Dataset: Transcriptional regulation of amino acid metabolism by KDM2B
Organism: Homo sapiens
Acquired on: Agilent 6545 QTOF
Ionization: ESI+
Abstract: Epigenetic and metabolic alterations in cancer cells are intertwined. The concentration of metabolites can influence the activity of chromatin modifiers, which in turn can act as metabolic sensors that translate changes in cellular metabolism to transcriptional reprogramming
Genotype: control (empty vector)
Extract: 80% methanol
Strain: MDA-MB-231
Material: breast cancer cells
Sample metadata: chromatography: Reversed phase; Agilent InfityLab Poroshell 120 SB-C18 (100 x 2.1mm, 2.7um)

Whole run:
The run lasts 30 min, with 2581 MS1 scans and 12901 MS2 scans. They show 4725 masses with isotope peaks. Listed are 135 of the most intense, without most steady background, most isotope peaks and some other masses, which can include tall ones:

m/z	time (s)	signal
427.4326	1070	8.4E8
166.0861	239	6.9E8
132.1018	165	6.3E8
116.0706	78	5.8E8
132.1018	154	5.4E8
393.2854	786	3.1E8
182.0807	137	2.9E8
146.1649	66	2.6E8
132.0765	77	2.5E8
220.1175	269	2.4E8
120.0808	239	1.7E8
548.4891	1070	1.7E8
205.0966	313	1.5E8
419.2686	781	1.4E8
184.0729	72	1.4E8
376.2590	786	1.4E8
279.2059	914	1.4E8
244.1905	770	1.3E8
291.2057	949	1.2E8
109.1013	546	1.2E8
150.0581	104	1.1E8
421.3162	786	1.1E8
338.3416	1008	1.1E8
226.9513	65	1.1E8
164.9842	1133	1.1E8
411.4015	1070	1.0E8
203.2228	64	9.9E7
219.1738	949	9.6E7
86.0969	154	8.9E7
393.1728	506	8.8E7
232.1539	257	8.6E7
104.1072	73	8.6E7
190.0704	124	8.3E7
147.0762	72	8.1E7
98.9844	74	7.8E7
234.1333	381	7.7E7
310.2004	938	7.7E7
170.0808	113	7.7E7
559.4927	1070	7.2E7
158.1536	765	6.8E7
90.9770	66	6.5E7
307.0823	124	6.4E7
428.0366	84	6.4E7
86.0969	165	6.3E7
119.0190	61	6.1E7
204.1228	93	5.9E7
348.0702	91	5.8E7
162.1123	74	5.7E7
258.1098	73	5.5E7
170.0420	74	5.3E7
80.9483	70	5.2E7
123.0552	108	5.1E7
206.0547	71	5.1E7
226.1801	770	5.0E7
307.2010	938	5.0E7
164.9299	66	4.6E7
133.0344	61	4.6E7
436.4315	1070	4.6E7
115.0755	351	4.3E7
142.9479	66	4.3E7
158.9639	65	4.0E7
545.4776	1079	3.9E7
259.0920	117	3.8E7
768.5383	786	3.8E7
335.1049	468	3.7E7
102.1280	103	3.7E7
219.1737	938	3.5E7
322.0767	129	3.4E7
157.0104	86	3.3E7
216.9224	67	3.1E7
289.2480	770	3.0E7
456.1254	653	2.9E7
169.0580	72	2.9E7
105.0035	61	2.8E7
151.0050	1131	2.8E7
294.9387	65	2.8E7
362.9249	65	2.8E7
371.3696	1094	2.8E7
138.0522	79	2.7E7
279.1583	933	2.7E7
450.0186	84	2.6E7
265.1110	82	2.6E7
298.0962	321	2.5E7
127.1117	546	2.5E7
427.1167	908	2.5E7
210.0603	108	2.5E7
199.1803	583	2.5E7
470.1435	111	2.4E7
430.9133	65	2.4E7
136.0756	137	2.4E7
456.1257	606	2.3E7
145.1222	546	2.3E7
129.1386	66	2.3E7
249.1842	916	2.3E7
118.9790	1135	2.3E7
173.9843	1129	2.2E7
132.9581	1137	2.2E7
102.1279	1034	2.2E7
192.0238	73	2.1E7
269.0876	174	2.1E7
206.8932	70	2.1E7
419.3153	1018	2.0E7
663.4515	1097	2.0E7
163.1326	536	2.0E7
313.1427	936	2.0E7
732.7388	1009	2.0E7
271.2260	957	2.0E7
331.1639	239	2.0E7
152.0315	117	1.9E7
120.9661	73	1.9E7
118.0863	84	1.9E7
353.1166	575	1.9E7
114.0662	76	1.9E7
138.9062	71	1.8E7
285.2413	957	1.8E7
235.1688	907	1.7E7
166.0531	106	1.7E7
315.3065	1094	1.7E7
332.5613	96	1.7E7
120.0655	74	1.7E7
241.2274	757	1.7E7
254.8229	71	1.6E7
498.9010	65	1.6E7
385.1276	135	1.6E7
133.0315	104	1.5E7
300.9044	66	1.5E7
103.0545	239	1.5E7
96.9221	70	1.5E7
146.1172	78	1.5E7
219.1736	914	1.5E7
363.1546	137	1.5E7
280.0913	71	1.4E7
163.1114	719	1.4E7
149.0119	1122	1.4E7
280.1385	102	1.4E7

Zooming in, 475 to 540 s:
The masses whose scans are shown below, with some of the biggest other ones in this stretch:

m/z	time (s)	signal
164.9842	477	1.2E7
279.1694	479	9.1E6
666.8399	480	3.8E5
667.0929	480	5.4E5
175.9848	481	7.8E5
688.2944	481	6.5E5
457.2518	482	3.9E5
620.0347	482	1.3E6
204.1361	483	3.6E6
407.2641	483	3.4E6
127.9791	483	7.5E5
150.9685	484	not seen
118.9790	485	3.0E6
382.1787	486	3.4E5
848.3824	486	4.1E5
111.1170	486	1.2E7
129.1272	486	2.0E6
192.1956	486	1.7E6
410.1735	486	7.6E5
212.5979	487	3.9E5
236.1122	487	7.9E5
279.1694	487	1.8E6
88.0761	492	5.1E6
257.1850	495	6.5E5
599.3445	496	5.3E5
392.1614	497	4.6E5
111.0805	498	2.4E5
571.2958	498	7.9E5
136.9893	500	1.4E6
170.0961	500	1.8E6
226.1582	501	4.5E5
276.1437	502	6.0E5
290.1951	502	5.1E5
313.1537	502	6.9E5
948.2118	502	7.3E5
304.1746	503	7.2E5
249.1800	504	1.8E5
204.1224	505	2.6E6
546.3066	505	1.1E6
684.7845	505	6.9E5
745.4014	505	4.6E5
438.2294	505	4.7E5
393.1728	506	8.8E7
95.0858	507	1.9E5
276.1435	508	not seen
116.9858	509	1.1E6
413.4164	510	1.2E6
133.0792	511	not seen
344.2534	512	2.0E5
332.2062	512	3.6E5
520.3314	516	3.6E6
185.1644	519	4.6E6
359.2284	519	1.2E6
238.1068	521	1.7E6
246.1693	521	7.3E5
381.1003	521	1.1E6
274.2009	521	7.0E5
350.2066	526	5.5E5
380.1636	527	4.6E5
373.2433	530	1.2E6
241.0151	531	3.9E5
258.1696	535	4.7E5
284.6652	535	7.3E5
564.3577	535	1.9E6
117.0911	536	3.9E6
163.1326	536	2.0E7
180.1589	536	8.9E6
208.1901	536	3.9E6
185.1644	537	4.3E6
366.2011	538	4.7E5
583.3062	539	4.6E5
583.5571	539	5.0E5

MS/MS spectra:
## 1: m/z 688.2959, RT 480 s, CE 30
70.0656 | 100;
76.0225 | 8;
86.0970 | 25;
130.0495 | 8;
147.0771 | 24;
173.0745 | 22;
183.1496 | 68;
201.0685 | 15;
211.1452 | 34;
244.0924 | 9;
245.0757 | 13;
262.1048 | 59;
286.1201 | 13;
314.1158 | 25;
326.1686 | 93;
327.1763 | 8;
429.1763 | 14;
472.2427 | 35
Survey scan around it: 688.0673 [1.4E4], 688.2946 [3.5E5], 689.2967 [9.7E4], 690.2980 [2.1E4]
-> Fragment formulas: 472.2427 C20H34N5O8+, 183.1496 C10H19N2O+, 70.0656 C4H8N+. Ion formula probably C28H46N7O11S+.

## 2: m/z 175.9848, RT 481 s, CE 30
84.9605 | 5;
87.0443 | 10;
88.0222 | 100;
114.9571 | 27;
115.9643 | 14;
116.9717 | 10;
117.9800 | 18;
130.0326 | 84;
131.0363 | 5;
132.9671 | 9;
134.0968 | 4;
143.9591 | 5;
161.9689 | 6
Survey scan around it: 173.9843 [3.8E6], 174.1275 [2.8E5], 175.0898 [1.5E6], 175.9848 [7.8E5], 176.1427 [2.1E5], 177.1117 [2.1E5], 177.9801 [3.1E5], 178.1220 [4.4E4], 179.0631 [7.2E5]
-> Likely inorganic or metal-containing ion. This scan alone may not settle the call.

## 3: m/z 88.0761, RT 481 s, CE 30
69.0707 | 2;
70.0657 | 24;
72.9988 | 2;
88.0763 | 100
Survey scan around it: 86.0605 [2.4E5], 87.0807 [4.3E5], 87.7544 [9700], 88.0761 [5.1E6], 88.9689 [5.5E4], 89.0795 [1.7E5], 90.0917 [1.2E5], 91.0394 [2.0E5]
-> Neutral losses: H2O to 70.0657. Composition C4H10NO+; not identified further.
Candidates, with the chance of each: Diethanolamine, OCCNCCO as [M+H-H2O]+, p=28%; 1,2-dimethylaziridin-2-ol, CN1CC1(C)O as [M+H]+, p=5%; 2-(1-Aziridinyl)ethanol, OCCN1CC1 as [M+H]+, p=4%; none of these, p=63%

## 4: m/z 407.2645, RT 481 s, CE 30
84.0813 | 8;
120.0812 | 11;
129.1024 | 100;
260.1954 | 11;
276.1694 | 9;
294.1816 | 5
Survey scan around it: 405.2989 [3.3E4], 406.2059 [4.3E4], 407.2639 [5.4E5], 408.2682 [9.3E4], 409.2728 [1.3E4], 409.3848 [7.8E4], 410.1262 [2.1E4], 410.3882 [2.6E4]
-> Assigned product ions: 294.1816 C15H24N3O3+, 129.1024 C6H13N2O+, 120.0812 C8H10N+, 84.0813 C5H10N+. Likely formula C21H34N4O4 ([M+H]+, ion C21H35N4O4+). Likely class: Polypeptides.
Candidates for C21H34N4O4 [M+H]+, with the chance of each: Lys-Leu-Phe, CC(C)CC(NC(=O)C(N)CCCCN)C(=O)NC(Cc1ccccc1)C(=O)O, p=17%; Lys-Ile-Phe, CCC(C)C(NC(=O)C(N)CCCCN)C(=O)NC(Cc1ccccc1)C(=O)O, p=12%; Leu-Lys-Phe, CC(C)CC(N)C(=O)NC(CCCCN)C(=O)NC(Cc1ccccc1)C(=O)O, p=5%; none of these, p=66%

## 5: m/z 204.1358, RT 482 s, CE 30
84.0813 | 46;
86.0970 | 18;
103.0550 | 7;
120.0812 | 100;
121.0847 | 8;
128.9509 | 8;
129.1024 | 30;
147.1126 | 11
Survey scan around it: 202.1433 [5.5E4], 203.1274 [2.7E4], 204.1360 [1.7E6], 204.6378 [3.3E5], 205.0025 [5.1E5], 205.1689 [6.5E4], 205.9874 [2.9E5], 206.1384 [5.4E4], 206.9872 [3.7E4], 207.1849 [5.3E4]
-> Likely multiply charged ion. This ion alone may not settle the call.

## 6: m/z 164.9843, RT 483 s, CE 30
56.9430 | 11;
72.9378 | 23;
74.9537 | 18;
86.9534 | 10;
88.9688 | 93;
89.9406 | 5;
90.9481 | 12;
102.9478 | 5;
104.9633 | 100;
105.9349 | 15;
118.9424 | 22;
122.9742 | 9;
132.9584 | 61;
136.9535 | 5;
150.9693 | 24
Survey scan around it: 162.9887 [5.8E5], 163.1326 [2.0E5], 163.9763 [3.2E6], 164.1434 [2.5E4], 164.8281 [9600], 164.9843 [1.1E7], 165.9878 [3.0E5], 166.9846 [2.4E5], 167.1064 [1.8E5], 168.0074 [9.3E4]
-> Likely inorganic or metal-containing ion.

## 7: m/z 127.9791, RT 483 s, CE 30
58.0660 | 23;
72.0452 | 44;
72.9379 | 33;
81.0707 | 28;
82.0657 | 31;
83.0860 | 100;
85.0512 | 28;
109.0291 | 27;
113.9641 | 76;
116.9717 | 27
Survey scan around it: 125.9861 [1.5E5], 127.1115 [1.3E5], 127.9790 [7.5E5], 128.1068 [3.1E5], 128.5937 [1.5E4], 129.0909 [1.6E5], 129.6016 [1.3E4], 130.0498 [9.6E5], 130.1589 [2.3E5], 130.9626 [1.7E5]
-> Likely inorganic or metal-containing ion. This scan alone may not settle the call.

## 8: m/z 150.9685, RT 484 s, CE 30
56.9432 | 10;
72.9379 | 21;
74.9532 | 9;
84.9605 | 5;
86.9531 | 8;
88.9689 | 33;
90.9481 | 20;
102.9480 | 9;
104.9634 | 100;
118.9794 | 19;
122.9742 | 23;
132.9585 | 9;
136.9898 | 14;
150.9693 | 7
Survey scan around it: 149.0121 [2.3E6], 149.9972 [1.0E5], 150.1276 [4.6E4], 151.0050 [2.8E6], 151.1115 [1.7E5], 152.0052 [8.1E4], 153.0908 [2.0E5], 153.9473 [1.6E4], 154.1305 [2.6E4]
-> Likely inorganic or metal-containing ion.

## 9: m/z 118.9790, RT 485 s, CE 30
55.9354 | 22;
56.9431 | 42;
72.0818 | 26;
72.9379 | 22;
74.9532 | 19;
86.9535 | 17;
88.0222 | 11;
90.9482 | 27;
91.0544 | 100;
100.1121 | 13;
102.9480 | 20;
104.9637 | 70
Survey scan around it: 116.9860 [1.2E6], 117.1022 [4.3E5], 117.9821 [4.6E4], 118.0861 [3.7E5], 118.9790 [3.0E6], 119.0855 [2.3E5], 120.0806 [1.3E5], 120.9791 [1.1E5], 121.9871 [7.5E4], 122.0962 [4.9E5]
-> Likely inorganic or metal-containing ion.

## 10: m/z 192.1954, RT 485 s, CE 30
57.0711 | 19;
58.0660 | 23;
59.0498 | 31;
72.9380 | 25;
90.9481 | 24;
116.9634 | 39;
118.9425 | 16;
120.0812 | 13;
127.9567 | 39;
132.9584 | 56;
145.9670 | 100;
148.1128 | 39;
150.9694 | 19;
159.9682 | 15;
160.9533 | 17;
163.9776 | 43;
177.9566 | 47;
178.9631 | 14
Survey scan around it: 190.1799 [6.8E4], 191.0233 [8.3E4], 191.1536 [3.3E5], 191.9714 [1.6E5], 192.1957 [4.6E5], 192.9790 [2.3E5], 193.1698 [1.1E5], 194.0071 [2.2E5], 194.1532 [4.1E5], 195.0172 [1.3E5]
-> Peaks explained: 59.0498 C3H7O+, 57.0711 C4H9+. Ion formula probably C10H26NO2+. Some main peaks are unassigned, so the spectrum may be mixed.

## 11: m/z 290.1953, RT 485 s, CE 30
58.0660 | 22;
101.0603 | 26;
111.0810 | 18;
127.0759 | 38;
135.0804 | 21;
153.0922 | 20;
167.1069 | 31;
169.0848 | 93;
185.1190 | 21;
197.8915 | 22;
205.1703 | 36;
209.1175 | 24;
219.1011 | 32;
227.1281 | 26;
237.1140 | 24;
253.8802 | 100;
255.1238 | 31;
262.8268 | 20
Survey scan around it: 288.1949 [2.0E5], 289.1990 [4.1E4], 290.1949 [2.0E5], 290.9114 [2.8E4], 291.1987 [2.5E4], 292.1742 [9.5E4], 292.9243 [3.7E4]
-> Ion formula probably C14H28NO5+. The call may need more than this one scan. Some main peaks are unassigned, so the spectrum may be mixed.

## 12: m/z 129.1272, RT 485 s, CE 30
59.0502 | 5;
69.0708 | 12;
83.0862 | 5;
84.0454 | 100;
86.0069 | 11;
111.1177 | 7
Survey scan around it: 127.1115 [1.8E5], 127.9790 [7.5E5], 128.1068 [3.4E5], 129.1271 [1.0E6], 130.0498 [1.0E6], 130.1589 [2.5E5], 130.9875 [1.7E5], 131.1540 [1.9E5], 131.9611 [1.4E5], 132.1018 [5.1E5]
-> Composition C8H17O+; not identified further. This ion alone may not settle the call. Some main peaks are unassigned, so the spectrum may be mixed.

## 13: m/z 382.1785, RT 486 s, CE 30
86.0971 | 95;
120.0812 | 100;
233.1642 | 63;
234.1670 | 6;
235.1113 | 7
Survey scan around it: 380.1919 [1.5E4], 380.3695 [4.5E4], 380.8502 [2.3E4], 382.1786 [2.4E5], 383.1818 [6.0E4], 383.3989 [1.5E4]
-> Fragments: 120.0812 C8H10N+, 86.0971 C5H12N+. Likely formula C18H27N3O4S ([M+H]+, ion C18H28N3O4S+).
Candidates for C18H27N3O4S [M+H]+, with the chance of each: Phe-Leu-Cys, CC(C)CC(NC(=O)C(N)Cc1ccccc1)C(=O)NC(CS)C(=O)O, p=13%; Phe-Ile-Cys, CCC(C)C(NC(=O)C(N)Cc1ccccc1)C(=O)NC(CS)C(=O)O, p=10%; none of these, p=77%

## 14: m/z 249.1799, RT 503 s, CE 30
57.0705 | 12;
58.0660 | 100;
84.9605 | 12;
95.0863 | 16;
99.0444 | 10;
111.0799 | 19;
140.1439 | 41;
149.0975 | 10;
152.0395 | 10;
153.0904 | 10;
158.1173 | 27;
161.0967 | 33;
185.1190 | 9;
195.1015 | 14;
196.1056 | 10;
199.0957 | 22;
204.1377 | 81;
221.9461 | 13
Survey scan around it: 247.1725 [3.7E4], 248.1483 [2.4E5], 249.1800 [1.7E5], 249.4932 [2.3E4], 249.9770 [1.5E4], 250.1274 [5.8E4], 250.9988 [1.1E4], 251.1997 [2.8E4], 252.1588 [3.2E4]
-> Neutral losses: C3H9NO2 to 158.1173. Ion formula probably C11H25N2O4+. This ion alone may not settle the call.

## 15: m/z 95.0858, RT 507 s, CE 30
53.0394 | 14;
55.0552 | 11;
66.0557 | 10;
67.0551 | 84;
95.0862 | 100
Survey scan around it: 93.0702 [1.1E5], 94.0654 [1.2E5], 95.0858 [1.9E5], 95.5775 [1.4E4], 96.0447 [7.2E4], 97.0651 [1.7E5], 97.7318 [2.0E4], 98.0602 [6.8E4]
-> Composition C7H11+; not identified further.

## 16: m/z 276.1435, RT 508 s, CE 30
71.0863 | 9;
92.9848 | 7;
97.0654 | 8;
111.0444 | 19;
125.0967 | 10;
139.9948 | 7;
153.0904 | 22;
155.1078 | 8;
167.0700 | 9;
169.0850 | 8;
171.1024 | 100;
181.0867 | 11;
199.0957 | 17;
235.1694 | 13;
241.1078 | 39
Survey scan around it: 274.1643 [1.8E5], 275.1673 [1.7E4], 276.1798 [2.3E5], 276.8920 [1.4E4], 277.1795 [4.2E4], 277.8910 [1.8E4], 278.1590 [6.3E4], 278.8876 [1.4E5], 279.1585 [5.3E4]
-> Assigned ions: 241.1078 C12H17O5+, 171.1024 C9H15O3+. Likely formula C12H18O6 ([M+NH4]+, ion C12H22NO6+).

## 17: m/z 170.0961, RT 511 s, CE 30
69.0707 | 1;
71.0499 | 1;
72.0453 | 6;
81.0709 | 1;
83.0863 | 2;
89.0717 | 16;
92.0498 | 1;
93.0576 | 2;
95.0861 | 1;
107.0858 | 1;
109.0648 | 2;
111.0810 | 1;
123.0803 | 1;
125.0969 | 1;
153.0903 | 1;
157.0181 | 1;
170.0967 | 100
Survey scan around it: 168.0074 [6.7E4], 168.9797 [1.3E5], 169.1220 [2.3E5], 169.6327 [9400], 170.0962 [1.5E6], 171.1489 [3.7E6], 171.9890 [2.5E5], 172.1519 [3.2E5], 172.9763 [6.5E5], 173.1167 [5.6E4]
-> Composition C12H12N+; not identified further.

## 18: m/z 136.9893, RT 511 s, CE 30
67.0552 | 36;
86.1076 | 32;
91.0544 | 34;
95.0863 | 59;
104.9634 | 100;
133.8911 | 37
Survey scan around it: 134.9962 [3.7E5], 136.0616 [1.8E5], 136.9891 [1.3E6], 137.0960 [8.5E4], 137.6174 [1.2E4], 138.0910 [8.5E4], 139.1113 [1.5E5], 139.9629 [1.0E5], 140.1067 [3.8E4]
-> Probably not a sample metabolite as such: iron adduct ion, FeC2H9O3+. This scan alone may not settle the call.

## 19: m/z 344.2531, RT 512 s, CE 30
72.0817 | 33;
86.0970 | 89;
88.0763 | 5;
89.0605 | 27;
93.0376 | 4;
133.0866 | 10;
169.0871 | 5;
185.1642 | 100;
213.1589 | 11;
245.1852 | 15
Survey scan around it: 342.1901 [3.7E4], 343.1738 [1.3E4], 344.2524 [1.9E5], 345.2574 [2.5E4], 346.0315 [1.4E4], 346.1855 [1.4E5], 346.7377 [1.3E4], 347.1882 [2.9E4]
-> Assigned product ions: 169.0871 C9H13O3+, 88.0763 C4H10NO+, 86.0970 C5H12N+, 72.0817 C4H10N+. Composition C17H34N3O4+; not identified further.

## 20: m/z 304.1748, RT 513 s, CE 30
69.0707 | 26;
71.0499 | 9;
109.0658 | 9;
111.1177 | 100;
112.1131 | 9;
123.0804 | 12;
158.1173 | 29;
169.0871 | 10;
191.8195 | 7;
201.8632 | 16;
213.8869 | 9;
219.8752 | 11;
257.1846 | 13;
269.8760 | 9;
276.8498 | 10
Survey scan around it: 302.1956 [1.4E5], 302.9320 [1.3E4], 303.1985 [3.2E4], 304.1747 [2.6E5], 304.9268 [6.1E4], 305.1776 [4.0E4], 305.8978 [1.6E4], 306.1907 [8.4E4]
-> Neutral losses: C6H10O4 to 158.1173. Peaks explained: 158.1173 C8H16NO2+, 111.1177 C8H15+, 69.0707 C5H9+. Ion formula probably C14H26NO6+.

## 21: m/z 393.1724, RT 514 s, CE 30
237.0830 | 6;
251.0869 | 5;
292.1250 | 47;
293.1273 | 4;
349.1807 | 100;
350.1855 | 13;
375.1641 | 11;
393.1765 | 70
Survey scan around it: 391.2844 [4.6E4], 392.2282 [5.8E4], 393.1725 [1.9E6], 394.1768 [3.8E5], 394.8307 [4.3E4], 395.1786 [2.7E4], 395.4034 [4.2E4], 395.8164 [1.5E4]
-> Peaks explained: 375.1641 C19H21F2N4O2+, 292.1250 C18H15FN3+. Neutral formula C19H22F2N4O3 ([M+H]+); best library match Sparfloxacin, SMILES CC1CN(c2c(F)c(N)c3c(=O)c(C(=O)O)cn(C4CC4)c3c2F)CC(C)N1.

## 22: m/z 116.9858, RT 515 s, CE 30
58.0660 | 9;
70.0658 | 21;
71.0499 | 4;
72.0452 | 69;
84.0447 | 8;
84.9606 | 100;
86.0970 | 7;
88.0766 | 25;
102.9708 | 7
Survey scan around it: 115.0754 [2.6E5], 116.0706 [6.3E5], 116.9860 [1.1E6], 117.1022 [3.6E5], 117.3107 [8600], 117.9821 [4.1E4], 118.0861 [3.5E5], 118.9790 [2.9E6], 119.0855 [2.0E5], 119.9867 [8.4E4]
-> Neutral losses: CH4O to 84.9606.

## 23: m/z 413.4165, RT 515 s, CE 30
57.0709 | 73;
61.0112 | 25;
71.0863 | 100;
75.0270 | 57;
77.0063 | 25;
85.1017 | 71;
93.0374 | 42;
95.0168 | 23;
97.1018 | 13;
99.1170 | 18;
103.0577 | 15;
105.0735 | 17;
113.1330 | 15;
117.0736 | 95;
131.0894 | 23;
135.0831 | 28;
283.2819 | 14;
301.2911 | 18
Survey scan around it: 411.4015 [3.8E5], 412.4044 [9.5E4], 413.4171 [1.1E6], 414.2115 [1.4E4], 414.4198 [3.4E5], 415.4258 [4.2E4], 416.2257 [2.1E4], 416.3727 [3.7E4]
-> Fragments with one fitting formula: 113.1330 C8H17+, 99.1170 C7H15+, 97.1018 C7H13+, 85.1017 C6H13+, 71.0863 C5H11+.

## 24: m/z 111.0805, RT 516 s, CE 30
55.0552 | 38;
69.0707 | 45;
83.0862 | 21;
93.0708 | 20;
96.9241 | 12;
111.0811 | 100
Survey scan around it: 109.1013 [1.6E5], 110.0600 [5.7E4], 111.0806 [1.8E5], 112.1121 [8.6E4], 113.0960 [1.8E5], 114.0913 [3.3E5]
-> This mass peaks at the same time as that of scan 11, whose fragments include this mass, so it may be a piece broken off in the ion source. Without that clue: Neutral losses: H2O to 93.0708, CO to 83.0862, C2H2O to 69.0707. Composition C7H11O+; not identified further.

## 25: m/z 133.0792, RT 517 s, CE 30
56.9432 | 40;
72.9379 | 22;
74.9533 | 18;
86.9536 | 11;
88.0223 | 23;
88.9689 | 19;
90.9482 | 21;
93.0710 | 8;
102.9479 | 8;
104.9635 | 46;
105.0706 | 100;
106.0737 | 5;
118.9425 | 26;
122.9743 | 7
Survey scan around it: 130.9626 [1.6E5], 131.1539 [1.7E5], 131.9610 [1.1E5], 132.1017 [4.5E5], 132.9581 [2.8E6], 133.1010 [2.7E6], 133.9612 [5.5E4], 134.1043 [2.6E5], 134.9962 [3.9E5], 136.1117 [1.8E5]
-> Neutral losses: C2H7N to 88.0223. Ion formula probably C5H13N2S+. Some main peaks are unassigned, so the spectrum may be mixed.

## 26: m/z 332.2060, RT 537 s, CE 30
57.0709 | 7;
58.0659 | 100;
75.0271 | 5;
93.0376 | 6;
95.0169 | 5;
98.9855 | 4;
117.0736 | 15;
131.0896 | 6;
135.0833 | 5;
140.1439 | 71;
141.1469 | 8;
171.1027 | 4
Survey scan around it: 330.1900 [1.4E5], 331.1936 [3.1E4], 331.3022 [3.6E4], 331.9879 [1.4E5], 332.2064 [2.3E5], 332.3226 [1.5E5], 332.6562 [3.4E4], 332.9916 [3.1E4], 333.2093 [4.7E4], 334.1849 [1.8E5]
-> Tentative formulas, best first: C16H30NO6+, score 0.66; C17H34NOS2+, score 0.09. If C16H30NO6+: fragments: 171.1027 C9H15O3+, 57.0709 C4H9+. The spectrum may be mixed.

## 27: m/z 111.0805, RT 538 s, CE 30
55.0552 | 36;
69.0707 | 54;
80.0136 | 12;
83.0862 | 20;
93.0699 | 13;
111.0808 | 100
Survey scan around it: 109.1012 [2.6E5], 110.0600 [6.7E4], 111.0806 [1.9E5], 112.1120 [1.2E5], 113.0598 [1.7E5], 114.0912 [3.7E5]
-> This mass peaks at the same time as that of scan 11, whose fragments include this mass, so it may be a piece broken off in the ion source. From this scan alone: Neutral losses: H2O to 93.0699, CO to 83.0862, C2H2O to 69.0707. Fragment formulas: 93.0699 C7H9+, 83.0862 C6H11+, 69.0707 C5H9+, 55.0552 C4H7+. Composition C7H11O+; not identified further.

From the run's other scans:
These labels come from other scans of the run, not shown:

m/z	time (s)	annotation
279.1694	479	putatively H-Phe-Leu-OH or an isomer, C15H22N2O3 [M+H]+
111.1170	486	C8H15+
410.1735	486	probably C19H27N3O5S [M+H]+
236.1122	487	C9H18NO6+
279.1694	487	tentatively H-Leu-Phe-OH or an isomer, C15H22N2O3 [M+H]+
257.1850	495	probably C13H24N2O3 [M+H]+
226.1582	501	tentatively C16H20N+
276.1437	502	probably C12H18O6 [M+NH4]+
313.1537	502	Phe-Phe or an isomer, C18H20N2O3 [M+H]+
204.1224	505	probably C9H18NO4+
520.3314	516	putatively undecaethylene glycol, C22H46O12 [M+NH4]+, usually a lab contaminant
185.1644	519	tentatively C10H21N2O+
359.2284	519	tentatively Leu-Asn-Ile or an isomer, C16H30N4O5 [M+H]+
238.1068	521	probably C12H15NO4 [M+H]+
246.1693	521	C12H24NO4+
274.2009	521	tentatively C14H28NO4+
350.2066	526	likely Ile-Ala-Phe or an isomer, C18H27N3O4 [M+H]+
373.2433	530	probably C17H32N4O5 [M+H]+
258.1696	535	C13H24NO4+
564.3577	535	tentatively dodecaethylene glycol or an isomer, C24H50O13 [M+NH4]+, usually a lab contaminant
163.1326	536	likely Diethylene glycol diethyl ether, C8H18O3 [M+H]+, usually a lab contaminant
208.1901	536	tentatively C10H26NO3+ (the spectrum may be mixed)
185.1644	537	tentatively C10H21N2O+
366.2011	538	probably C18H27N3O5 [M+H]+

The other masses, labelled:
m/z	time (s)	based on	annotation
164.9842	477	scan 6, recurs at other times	probably an inorganic or metal-containing ion (perhaps background, or a peak's tail)
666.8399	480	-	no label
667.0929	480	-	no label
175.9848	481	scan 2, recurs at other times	probably an inorganic or metal-containing ion (perhaps background, or a peak's tail)
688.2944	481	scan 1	tentatively C28H46N7O11S+
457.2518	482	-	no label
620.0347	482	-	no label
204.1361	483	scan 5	probably a multiply charged ion
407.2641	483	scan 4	probably C21H34N4O4 [M+H]+
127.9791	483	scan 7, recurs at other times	probably an inorganic or metal-containing ion (perhaps background, or a peak's tail)
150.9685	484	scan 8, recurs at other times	probably an inorganic or metal-containing ion (not in the survey scan, so doubtful) (perhaps background, or a peak's tail)
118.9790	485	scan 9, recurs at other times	probably an inorganic or metal-containing ion (perhaps background, or a peak's tail)
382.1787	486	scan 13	probably C18H27N3O4S [M+H]+
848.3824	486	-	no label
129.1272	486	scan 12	probably C8H17O+ (the spectrum may be mixed)
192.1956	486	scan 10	tentatively C10H26NO2+ (the spectrum may be mixed)
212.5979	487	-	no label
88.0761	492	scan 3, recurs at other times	C4H10NO+ (perhaps background, or a peak's tail)
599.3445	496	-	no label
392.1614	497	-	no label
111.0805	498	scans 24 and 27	C7H11O+
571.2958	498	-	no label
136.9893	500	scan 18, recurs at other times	probably an iron adduct ion (perhaps background, or a peak's tail)
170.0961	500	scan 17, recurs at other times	probably C12H12N+ (perhaps background, or a peak's tail)
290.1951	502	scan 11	tentatively C14H28NO5+ (the spectrum may be mixed)
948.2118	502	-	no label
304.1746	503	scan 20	tentatively C14H26NO6+
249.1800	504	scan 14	tentatively C11H25N2O4+
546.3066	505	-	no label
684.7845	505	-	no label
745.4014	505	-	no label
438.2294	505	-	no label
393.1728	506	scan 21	putatively Sparfloxacin, C19H22F2N4O3 [M+H]+
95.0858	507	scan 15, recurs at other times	C7H11+ (perhaps background, or a peak's tail)
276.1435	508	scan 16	probably C12H18O6 [M+NH4]+ (not in the survey scan, so doubtful)
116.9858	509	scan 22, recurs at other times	no label (perhaps background, or a peak's tail)
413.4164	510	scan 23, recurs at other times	no label (perhaps background, or a peak's tail)
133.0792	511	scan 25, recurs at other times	tentatively C5H13N2S+ (the spectrum may be mixed) (not in the survey scan, so doubtful) (perhaps background, or a peak's tail)
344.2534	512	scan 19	C17H34N3O4+
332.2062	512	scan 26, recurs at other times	no label (perhaps background, or a peak's tail)
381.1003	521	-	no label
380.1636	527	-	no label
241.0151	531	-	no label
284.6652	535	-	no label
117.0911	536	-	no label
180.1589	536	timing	probably [M+NH4]+ of the molecule that gives 163.1326 (likely Diethylene glycol diethyl ether), usually a lab contaminant
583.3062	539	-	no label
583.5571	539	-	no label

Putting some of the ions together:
- At 536 s, 2 masses probably come from one molecule, likely Diethylene glycol diethyl ether (C8H18O3), usually a lab contaminant: 163.1326 [M+H]+ and 180.1589 [M+NH4]+.